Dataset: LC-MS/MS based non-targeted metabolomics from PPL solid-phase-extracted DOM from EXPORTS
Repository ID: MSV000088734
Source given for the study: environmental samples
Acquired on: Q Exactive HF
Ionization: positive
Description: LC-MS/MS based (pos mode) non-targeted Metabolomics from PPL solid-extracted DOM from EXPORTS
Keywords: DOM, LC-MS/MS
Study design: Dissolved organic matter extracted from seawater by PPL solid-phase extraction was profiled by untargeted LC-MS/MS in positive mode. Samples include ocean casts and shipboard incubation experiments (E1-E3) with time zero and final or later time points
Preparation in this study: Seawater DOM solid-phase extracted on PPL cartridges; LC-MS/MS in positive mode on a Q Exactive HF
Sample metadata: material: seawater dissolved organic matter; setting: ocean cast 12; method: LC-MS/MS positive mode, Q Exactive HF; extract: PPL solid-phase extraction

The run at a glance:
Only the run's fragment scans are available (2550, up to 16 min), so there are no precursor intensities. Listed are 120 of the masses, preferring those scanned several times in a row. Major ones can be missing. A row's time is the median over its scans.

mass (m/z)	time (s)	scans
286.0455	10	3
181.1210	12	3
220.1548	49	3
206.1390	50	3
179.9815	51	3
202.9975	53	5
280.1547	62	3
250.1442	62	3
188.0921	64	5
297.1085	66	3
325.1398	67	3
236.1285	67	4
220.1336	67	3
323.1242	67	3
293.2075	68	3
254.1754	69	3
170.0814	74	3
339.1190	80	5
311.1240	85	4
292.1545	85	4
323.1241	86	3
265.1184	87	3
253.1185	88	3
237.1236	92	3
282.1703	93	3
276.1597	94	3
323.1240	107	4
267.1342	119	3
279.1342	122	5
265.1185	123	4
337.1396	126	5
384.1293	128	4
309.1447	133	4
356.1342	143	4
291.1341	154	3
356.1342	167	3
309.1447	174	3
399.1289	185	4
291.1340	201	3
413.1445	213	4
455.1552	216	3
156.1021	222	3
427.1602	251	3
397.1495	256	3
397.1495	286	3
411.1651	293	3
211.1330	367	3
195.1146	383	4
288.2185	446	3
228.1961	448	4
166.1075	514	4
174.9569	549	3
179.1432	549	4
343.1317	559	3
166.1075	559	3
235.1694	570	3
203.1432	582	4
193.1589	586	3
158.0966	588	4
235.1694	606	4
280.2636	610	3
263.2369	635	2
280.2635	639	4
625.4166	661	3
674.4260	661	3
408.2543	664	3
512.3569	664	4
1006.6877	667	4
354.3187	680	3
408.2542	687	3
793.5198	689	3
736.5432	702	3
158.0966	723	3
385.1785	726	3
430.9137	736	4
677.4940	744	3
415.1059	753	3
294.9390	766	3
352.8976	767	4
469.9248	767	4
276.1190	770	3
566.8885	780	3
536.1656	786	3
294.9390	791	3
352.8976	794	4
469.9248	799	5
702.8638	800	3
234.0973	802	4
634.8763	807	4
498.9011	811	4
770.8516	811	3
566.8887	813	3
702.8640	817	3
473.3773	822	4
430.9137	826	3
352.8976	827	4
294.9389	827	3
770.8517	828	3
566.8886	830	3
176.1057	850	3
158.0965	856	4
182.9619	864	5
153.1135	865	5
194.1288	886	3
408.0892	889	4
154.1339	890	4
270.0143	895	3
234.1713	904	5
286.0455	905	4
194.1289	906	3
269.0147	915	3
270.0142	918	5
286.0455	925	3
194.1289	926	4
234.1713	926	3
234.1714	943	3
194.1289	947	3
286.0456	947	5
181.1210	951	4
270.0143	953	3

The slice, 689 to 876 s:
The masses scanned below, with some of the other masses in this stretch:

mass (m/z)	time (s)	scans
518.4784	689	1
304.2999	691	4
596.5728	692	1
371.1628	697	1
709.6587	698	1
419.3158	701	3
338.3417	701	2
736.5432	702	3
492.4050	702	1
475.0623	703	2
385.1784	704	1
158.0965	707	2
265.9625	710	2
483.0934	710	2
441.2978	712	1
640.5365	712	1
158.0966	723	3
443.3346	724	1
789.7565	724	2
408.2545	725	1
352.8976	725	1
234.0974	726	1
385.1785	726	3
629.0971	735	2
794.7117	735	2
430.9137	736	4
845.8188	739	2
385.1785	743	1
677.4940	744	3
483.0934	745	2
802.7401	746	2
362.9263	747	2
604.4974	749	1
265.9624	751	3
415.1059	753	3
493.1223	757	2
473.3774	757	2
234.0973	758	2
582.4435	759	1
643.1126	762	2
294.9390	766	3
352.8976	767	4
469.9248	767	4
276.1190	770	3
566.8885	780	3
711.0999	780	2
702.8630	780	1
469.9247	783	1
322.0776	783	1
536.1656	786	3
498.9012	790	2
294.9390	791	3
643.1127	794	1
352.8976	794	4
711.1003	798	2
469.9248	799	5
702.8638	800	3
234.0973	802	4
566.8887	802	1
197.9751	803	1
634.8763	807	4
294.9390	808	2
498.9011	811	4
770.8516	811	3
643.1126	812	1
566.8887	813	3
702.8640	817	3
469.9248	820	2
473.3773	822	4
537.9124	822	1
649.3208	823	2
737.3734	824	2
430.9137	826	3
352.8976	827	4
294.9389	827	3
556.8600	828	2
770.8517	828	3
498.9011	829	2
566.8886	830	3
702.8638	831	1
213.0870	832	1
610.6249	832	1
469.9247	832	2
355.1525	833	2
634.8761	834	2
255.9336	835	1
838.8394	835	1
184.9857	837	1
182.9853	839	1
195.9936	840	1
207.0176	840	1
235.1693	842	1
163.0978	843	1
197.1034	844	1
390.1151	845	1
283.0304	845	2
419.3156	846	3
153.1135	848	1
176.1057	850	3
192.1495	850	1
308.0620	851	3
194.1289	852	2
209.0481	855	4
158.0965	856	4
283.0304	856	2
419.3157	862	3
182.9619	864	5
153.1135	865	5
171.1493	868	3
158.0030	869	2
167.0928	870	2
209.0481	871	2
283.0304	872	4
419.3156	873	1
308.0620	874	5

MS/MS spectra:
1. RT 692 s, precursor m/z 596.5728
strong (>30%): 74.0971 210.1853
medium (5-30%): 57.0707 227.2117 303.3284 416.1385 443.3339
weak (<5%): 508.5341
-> Low-mass fragments fit 74.0971 C4H12N+. Ranked ion formulas (unconfirmed): C36H74N3O3+, score 0.12.

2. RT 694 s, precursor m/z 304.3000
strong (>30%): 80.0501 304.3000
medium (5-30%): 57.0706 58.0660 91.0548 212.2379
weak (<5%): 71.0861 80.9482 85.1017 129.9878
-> [M]+ of C21H38N; probably Benzododecinium, CCCCCCCCCCCC[N+](C)(C)Cc1ccccc1 or a near isomer.
Peak formulas, by exact mass:
- 304.3000 = C21H38N+ (precursor)
- 212.2379 = C14H30N+
- 91.0548 = C7H7+
- 85.1017 = C6H13+
- 80.0501 = C5H6N+
- 71.0861 = C5H11+
- 58.0660 = C3H8N+
- 57.0706 = C4H9+

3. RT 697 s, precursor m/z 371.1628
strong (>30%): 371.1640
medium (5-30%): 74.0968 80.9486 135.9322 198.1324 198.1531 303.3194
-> Reads as siloxane background ion. A better scan would help confirm this.

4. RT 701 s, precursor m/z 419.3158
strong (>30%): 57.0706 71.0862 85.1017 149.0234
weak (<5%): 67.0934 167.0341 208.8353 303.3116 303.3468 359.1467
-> Ion C26H43O4+, likely [M+H]+ of C26H42O4; structure open. Class: Benzene and substituted derivatives.
Peak formulas, by exact mass:
- 149.0234 = C8H5O3+
- 85.1017 = C6H13+
- 71.0862 = C5H11+
- 57.0706 = C4H9+

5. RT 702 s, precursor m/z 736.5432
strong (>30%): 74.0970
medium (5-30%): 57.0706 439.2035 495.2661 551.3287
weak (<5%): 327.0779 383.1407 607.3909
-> Low-mass fragments fit 74.0970 C4H12N+, 57.0706 C4H9+.

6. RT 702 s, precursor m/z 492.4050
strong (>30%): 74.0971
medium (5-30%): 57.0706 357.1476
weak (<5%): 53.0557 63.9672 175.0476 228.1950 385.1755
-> Best ion formula, uncertain: C30H54NO4+. A better scan would help confirm this.
Peak formulas, by exact mass:
- 57.0706 = C4H9+

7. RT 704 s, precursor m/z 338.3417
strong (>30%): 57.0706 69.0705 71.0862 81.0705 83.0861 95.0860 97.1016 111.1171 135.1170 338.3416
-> Ion C22H44NO+, likely [M+H]+ of C22H43NO; structure open. Class: Fatty Acyls.
Peak formulas, by exact mass:
- 338.3416 = C22H44NO+ (precursor)
- 135.1170 = C10H15+
- 111.1171 = C8H15+
- 97.1016 = C7H13+
- 95.0860 = C7H11+
- 83.0861 = C6H11+
- 81.0705 = C6H9+
- 71.0862 = C5H11+
- 69.0705 = C5H9+
- 57.0706 = C4H9+

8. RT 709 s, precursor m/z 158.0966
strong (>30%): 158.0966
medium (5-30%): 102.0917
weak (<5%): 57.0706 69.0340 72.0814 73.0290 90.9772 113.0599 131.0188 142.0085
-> Best ion formula, uncertain: C11H12N+. May be an in-source fragment.

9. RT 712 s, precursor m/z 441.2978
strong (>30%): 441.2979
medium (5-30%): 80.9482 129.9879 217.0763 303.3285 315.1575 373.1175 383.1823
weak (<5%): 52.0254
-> Best ion formula, uncertain: C26H42NaO4+. A better scan would help confirm this.

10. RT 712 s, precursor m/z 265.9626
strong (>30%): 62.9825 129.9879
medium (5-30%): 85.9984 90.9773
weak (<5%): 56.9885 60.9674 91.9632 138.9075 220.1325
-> Reads as inorganic or metal-containing ion.

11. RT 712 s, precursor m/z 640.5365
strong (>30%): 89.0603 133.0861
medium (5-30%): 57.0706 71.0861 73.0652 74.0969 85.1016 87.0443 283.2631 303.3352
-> [M+NH4]+ of C34H70O9; a weak lead is CCCCCCCCCCCCCCCCCCOCCOCCOCCOCCOCCOCCOCCOCCO or something close to it. Class: Organooxygen compounds.
Peak formulas, by exact mass:
- 283.2631 = C18H35O2+
- 87.0443 = C4H7O2+
- 85.1016 = C6H13+
- 73.0652 = C4H9O+
- 71.0861 = C5H11+
- 57.0706 = C4H9+

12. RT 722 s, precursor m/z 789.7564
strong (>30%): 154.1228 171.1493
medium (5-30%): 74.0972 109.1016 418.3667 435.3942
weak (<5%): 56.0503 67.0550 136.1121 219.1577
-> Low-mass fragments fit 154.1228 C9H16NO+, 109.1016 C8H13+, 74.0972 C4H12N+.

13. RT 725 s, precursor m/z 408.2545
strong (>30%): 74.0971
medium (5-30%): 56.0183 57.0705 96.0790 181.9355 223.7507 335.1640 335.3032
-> Low-mass fragments fit 74.0971 C4H12N+, 57.0705 C4H9+. Ranked ion formulas (unconfirmed): C26H34NO3+, score 0.17.

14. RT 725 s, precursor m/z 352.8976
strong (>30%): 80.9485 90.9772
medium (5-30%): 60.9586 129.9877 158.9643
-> Reads as inorganic or metal-containing ion.

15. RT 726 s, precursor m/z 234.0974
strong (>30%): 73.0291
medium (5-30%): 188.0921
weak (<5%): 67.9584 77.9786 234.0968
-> Ion C9H16NO6+, likely [M+H]+ of C9H15NO6; structure open.
Chance of each structure for C9H15NO6 [M+H]+:
- COC(=O)C(O)CC(CC1OCCO1)=NO 0.10
- something else 0.90
Peak formulas, by exact mass:
- 234.0968 = C9H16NO6+ (precursor)
- 188.0921 = C8H14NO4+
- 73.0291 = C3H5O2+

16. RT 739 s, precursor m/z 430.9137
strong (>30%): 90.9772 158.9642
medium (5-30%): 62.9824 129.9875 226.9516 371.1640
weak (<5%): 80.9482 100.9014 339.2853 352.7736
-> Reads as salt cluster ion.

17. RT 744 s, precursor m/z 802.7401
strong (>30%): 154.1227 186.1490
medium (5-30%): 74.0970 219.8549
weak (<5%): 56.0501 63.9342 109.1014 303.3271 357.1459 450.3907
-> Low-mass fragments fit 154.1227 C9H16NO+, 74.0970 C4H12N+.

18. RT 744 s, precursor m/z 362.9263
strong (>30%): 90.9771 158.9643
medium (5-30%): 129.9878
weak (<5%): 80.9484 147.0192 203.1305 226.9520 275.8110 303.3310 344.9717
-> Reads as salt cluster ion.

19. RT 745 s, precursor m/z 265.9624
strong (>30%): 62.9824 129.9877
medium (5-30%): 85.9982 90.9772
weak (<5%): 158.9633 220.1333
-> Reads as inorganic or metal-containing ion.

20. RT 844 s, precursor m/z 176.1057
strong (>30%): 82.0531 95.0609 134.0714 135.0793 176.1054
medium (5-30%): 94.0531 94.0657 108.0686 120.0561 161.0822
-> Low-mass fragments fit 161.0822 C8H9N4+, 134.0714 C7H8N3+, 120.0561 C6H6N3+, 94.0657 C6H8N+.

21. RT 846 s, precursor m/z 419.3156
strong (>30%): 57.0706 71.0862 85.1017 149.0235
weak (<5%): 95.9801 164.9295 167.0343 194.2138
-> Ion C26H43O4+, likely [M+H]+ of C26H42O4; structure open. Class: Benzene and substituted derivatives.
Peak formulas, by exact mass:
- 149.0235 = C8H5O3+
- 85.1017 = C6H13+
- 71.0862 = C5H11+
- 57.0706 = C4H9+

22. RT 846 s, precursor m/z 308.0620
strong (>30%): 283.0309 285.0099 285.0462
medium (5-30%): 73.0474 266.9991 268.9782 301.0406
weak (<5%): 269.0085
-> Reads as metal adduct ion.

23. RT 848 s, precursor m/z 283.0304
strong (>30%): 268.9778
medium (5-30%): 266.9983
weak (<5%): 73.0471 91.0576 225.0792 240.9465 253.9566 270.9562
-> Reads as inorganic or metal-containing ion.

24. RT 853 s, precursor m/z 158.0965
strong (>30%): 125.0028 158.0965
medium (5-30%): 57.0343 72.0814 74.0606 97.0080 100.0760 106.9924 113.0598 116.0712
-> Unassigned.

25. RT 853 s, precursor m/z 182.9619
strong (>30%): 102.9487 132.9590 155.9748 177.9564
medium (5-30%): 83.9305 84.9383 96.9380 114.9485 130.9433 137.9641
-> Reads as inorganic or metal-containing ion.

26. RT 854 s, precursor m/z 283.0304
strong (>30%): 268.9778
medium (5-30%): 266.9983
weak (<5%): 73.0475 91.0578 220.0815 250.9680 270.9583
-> Reads as inorganic or metal-containing ion.

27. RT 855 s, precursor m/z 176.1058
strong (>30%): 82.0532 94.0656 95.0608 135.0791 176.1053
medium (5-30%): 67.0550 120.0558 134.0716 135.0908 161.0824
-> Low-mass fragments fit 161.0824 C8H9N4+, 134.0716 C7H8N3+, 120.0558 C6H6N3+, 94.0656 C6H8N+, 67.0550 C5H7+.

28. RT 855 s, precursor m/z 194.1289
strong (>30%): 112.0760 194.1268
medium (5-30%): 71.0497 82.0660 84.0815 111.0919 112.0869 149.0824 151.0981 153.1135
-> Low-mass fragments fit 153.1135 C7H13N4+, 151.0981 C7H11N4+, 149.0824 C7H9N4+, 112.0869 C5H10N3+, 112.0760 C6H10NO+, 111.0919 C6H11N2+, 84.0815 C5H10N+, 71.0497 C4H7O+. Commonly read as 84.0815 (lysine or pipecolate immonium), though other structures fit.

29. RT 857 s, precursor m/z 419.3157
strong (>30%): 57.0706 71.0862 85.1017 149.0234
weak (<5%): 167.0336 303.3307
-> Ion C26H43O4+, likely [M+H]+ of C26H42O4; structure open. Class: Benzene and substituted derivatives.
Peak formulas, by exact mass:
- 149.0234 = C8H5O3+
- 85.1017 = C6H13+
- 71.0862 = C5H11+
- 57.0706 = C4H9+

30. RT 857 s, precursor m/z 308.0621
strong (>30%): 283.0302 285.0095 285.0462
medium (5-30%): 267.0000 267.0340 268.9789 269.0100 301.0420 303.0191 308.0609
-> Reads as metal adduct ion.

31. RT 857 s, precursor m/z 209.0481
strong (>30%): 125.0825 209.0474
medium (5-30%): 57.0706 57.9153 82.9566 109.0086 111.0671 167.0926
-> Low-mass fragments fit 111.0671 C4H7N4+, 57.0706 C4H9+.

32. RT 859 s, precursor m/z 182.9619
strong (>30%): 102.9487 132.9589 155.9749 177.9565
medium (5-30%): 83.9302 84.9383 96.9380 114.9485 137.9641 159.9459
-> Reads as inorganic or metal-containing ion.

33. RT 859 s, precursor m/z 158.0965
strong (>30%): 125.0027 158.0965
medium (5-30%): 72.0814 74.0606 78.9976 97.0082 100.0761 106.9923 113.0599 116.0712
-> Not annotated.

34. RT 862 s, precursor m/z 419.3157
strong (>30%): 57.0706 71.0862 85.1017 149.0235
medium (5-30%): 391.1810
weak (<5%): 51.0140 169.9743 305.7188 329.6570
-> Ion C26H43O4+, likely [M+H]+ of C26H42O4; structure open. Class: Benzene and substituted derivatives.
Peak formulas, by exact mass:
- 149.0235 = C8H5O3+
- 85.1017 = C6H13+
- 71.0862 = C5H11+
- 57.0706 = C4H9+

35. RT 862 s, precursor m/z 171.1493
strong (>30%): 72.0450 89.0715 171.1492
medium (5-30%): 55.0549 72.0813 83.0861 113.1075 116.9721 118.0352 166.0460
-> Ion C9H19N2O+, likely [M+H]+ of C9H18N2O; structure open.
Chance of each structure for C9H18N2O [M+H]+:
- 3-Cyclohexyl-1,1-dimethylurea, CN(C)C(=O)NC1CCCCC1 0.14
- something else 0.86
Peak formulas, by exact mass:
- 171.1492 = C9H19N2O+ (precursor)
- 113.1075 = C6H13N2+
- 89.0715 = C3H9N2O+
- 83.0861 = C6H11+
- 72.0813 = C4H10N+
- 72.0450 = C3H6NO+
- 55.0549 = C4H7+

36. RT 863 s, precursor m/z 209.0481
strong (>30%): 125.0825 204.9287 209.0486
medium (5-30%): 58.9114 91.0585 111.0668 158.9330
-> Low-mass fragments fit 111.0668 C4H7N4+.

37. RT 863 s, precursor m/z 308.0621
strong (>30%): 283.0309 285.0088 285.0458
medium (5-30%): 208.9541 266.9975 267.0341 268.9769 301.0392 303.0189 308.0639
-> Reads as metal adduct ion.

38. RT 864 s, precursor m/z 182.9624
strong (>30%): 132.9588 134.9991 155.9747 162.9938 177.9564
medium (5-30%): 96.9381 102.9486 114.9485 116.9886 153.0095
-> Reads as inorganic or metal-containing ion.

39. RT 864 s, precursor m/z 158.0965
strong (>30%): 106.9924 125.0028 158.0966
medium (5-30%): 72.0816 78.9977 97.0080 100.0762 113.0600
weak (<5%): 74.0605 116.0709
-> Not annotated.

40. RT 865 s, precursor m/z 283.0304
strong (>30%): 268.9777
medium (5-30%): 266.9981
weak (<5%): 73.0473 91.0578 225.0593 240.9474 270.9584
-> Reads as inorganic or metal-containing ion.

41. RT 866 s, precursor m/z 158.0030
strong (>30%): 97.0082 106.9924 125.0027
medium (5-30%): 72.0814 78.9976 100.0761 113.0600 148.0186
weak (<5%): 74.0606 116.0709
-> Unassigned.

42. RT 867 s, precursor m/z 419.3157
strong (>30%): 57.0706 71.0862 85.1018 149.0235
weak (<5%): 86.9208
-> Ion C26H43O4+, likely [M+H]+ of C26H42O4; structure open. Class: Benzene and substituted derivatives.
Peak formulas, by exact mass:
- 149.0235 = C8H5O3+
- 85.1018 = C6H13+
- 71.0862 = C5H11+
- 57.0706 = C4H9+

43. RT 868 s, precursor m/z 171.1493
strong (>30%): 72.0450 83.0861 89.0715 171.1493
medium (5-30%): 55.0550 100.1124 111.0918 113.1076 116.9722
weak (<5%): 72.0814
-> Ion C9H19N2O+, likely [M+H]+ of C9H18N2O; structure open.
Chance of each structure for C9H18N2O [M+H]+:
- 3-Cyclohexyl-1,1-dimethylurea, CN(C)C(=O)NC1CCCCC1 0.14
- something else 0.86
Peak formulas, by exact mass:
- 171.1493 = C9H19N2O+ (precursor)
- 113.1076 = C6H13N2+
- 111.0918 = C6H11N2+
- 100.1124 = C6H14N+
- 89.0715 = C3H9N2O+
- 83.0861 = C6H11+
- 72.0450 = C3H6NO+
- 55.0550 = C4H7+

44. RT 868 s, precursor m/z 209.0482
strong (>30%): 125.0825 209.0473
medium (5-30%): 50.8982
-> Reads as inorganic or metal-containing ion. A better scan would help confirm this.

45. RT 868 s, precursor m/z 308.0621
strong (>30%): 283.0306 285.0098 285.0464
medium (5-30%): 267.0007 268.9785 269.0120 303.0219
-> Reads as metal adduct ion.

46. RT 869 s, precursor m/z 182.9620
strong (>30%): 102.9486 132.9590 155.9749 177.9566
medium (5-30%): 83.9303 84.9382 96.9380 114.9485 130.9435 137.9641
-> Reads as inorganic or metal-containing ion.

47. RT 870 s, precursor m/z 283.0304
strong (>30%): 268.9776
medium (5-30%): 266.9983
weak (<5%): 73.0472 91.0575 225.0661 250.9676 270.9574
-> Reads as inorganic or metal-containing ion.

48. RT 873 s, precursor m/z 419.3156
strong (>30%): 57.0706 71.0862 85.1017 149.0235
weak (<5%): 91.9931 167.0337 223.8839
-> Ion C26H43O4+, likely [M+H]+ of C26H42O4; structure open. Class: Benzene and substituted derivatives.
Peak formulas, by exact mass:
- 167.0337 = C8H7O4+
- 149.0235 = C8H5O3+
- 85.1017 = C6H13+
- 71.0862 = C5H11+
- 57.0706 = C4H9+

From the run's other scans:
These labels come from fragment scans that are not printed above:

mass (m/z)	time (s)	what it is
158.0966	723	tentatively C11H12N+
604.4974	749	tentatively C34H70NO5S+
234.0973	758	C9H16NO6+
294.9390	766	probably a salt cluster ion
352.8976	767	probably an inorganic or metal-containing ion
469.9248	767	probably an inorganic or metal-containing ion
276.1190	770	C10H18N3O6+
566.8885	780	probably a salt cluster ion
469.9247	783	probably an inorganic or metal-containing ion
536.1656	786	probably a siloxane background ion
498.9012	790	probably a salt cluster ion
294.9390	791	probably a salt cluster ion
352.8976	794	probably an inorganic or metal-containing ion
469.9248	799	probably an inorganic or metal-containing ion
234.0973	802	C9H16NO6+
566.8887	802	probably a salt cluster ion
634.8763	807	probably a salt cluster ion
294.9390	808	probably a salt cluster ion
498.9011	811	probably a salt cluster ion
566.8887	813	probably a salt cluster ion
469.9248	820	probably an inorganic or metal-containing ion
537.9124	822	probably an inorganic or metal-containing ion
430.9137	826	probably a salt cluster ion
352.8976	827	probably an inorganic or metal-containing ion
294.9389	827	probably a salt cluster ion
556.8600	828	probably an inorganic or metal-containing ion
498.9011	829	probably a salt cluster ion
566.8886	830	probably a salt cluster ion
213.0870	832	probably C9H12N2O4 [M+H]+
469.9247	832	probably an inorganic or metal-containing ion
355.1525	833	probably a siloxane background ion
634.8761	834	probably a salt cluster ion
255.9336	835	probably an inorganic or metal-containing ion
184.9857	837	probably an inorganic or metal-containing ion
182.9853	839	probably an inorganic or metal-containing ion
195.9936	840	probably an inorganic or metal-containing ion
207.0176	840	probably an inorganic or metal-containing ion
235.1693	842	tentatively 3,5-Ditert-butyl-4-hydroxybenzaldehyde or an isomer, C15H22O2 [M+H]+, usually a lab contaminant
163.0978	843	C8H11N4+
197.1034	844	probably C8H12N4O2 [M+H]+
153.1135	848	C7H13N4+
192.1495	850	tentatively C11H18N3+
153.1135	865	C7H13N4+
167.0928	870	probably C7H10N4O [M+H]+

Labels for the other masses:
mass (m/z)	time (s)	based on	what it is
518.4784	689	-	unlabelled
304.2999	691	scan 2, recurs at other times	likely Benzododecinium or an isomer, C21H38N [M]+, usually a lab contaminant (perhaps background, or a peak's tail)
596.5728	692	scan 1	unlabelled
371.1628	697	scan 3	probably a siloxane background ion
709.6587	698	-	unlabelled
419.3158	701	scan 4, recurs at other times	probably C26H42O4 [M+H]+ (perhaps background, or a peak's tail)
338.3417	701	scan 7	probably C22H43NO [M+H]+
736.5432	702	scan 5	unlabelled
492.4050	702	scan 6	tentatively C30H54NO4+
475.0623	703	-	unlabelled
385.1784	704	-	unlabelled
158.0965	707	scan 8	tentatively C11H12N+
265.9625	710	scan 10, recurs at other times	probably an inorganic or metal-containing ion (perhaps background, or a peak's tail)
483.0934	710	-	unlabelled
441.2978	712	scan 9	tentatively C26H42NaO4+
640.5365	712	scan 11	tentatively CCCCCCCCCCCCCCCCCCOCCOCCOCCOCCOCCOCCOCCOCCO or an isomer, C34H70O9 [M+NH4]+, usually a lab contaminant
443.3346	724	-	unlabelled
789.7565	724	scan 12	unlabelled
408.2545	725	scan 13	unlabelled
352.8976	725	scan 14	probably an inorganic or metal-containing ion
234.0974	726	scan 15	probably C9H15NO6 [M+H]+
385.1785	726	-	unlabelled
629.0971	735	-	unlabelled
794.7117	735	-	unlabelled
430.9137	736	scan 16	probably a salt cluster ion
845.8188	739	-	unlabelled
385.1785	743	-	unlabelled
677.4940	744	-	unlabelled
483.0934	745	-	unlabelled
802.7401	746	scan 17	unlabelled
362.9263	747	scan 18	probably a salt cluster ion
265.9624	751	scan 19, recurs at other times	probably an inorganic or metal-containing ion (perhaps background, or a peak's tail)
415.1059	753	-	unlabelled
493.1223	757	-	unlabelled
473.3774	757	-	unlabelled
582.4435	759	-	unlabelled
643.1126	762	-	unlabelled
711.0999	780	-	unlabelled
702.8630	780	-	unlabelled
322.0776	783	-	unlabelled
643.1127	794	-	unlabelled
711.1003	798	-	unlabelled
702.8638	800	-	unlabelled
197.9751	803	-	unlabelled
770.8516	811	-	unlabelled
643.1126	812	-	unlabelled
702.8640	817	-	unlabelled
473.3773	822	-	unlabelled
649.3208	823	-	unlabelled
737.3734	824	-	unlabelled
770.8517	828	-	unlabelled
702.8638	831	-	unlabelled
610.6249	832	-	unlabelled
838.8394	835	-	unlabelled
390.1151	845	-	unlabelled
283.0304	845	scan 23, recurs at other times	probably an inorganic or metal-containing ion (perhaps background, or a peak's tail)
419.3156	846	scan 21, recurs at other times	probably C26H42O4 [M+H]+ (perhaps background, or a peak's tail)
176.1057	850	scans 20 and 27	unlabelled
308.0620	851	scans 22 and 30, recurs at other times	probably a metal adduct ion (perhaps background, or a peak's tail)
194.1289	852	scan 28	unlabelled
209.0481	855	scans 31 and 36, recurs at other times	unlabelled (perhaps background, or a peak's tail)
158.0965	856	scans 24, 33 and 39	unlabelled
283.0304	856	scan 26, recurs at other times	probably an inorganic or metal-containing ion (perhaps background, or a peak's tail)
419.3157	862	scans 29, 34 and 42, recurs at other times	probably C26H42O4 [M+H]+ (perhaps background, or a peak's tail)
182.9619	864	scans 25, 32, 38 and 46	probably an inorganic or metal-containing ion
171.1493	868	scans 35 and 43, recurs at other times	probably C9H18N2O [M+H]+ (perhaps background, or a peak's tail)
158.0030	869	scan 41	unlabelled
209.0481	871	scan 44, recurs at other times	probably an inorganic or metal-containing ion (perhaps background, or a peak's tail)
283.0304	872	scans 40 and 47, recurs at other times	probably an inorganic or metal-containing ion (perhaps background, or a peak's tail)
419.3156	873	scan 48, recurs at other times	probably C26H42O4 [M+H]+ (perhaps background, or a peak's tail)
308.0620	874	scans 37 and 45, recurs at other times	probably a metal adduct ion (perhaps background, or a peak's tail)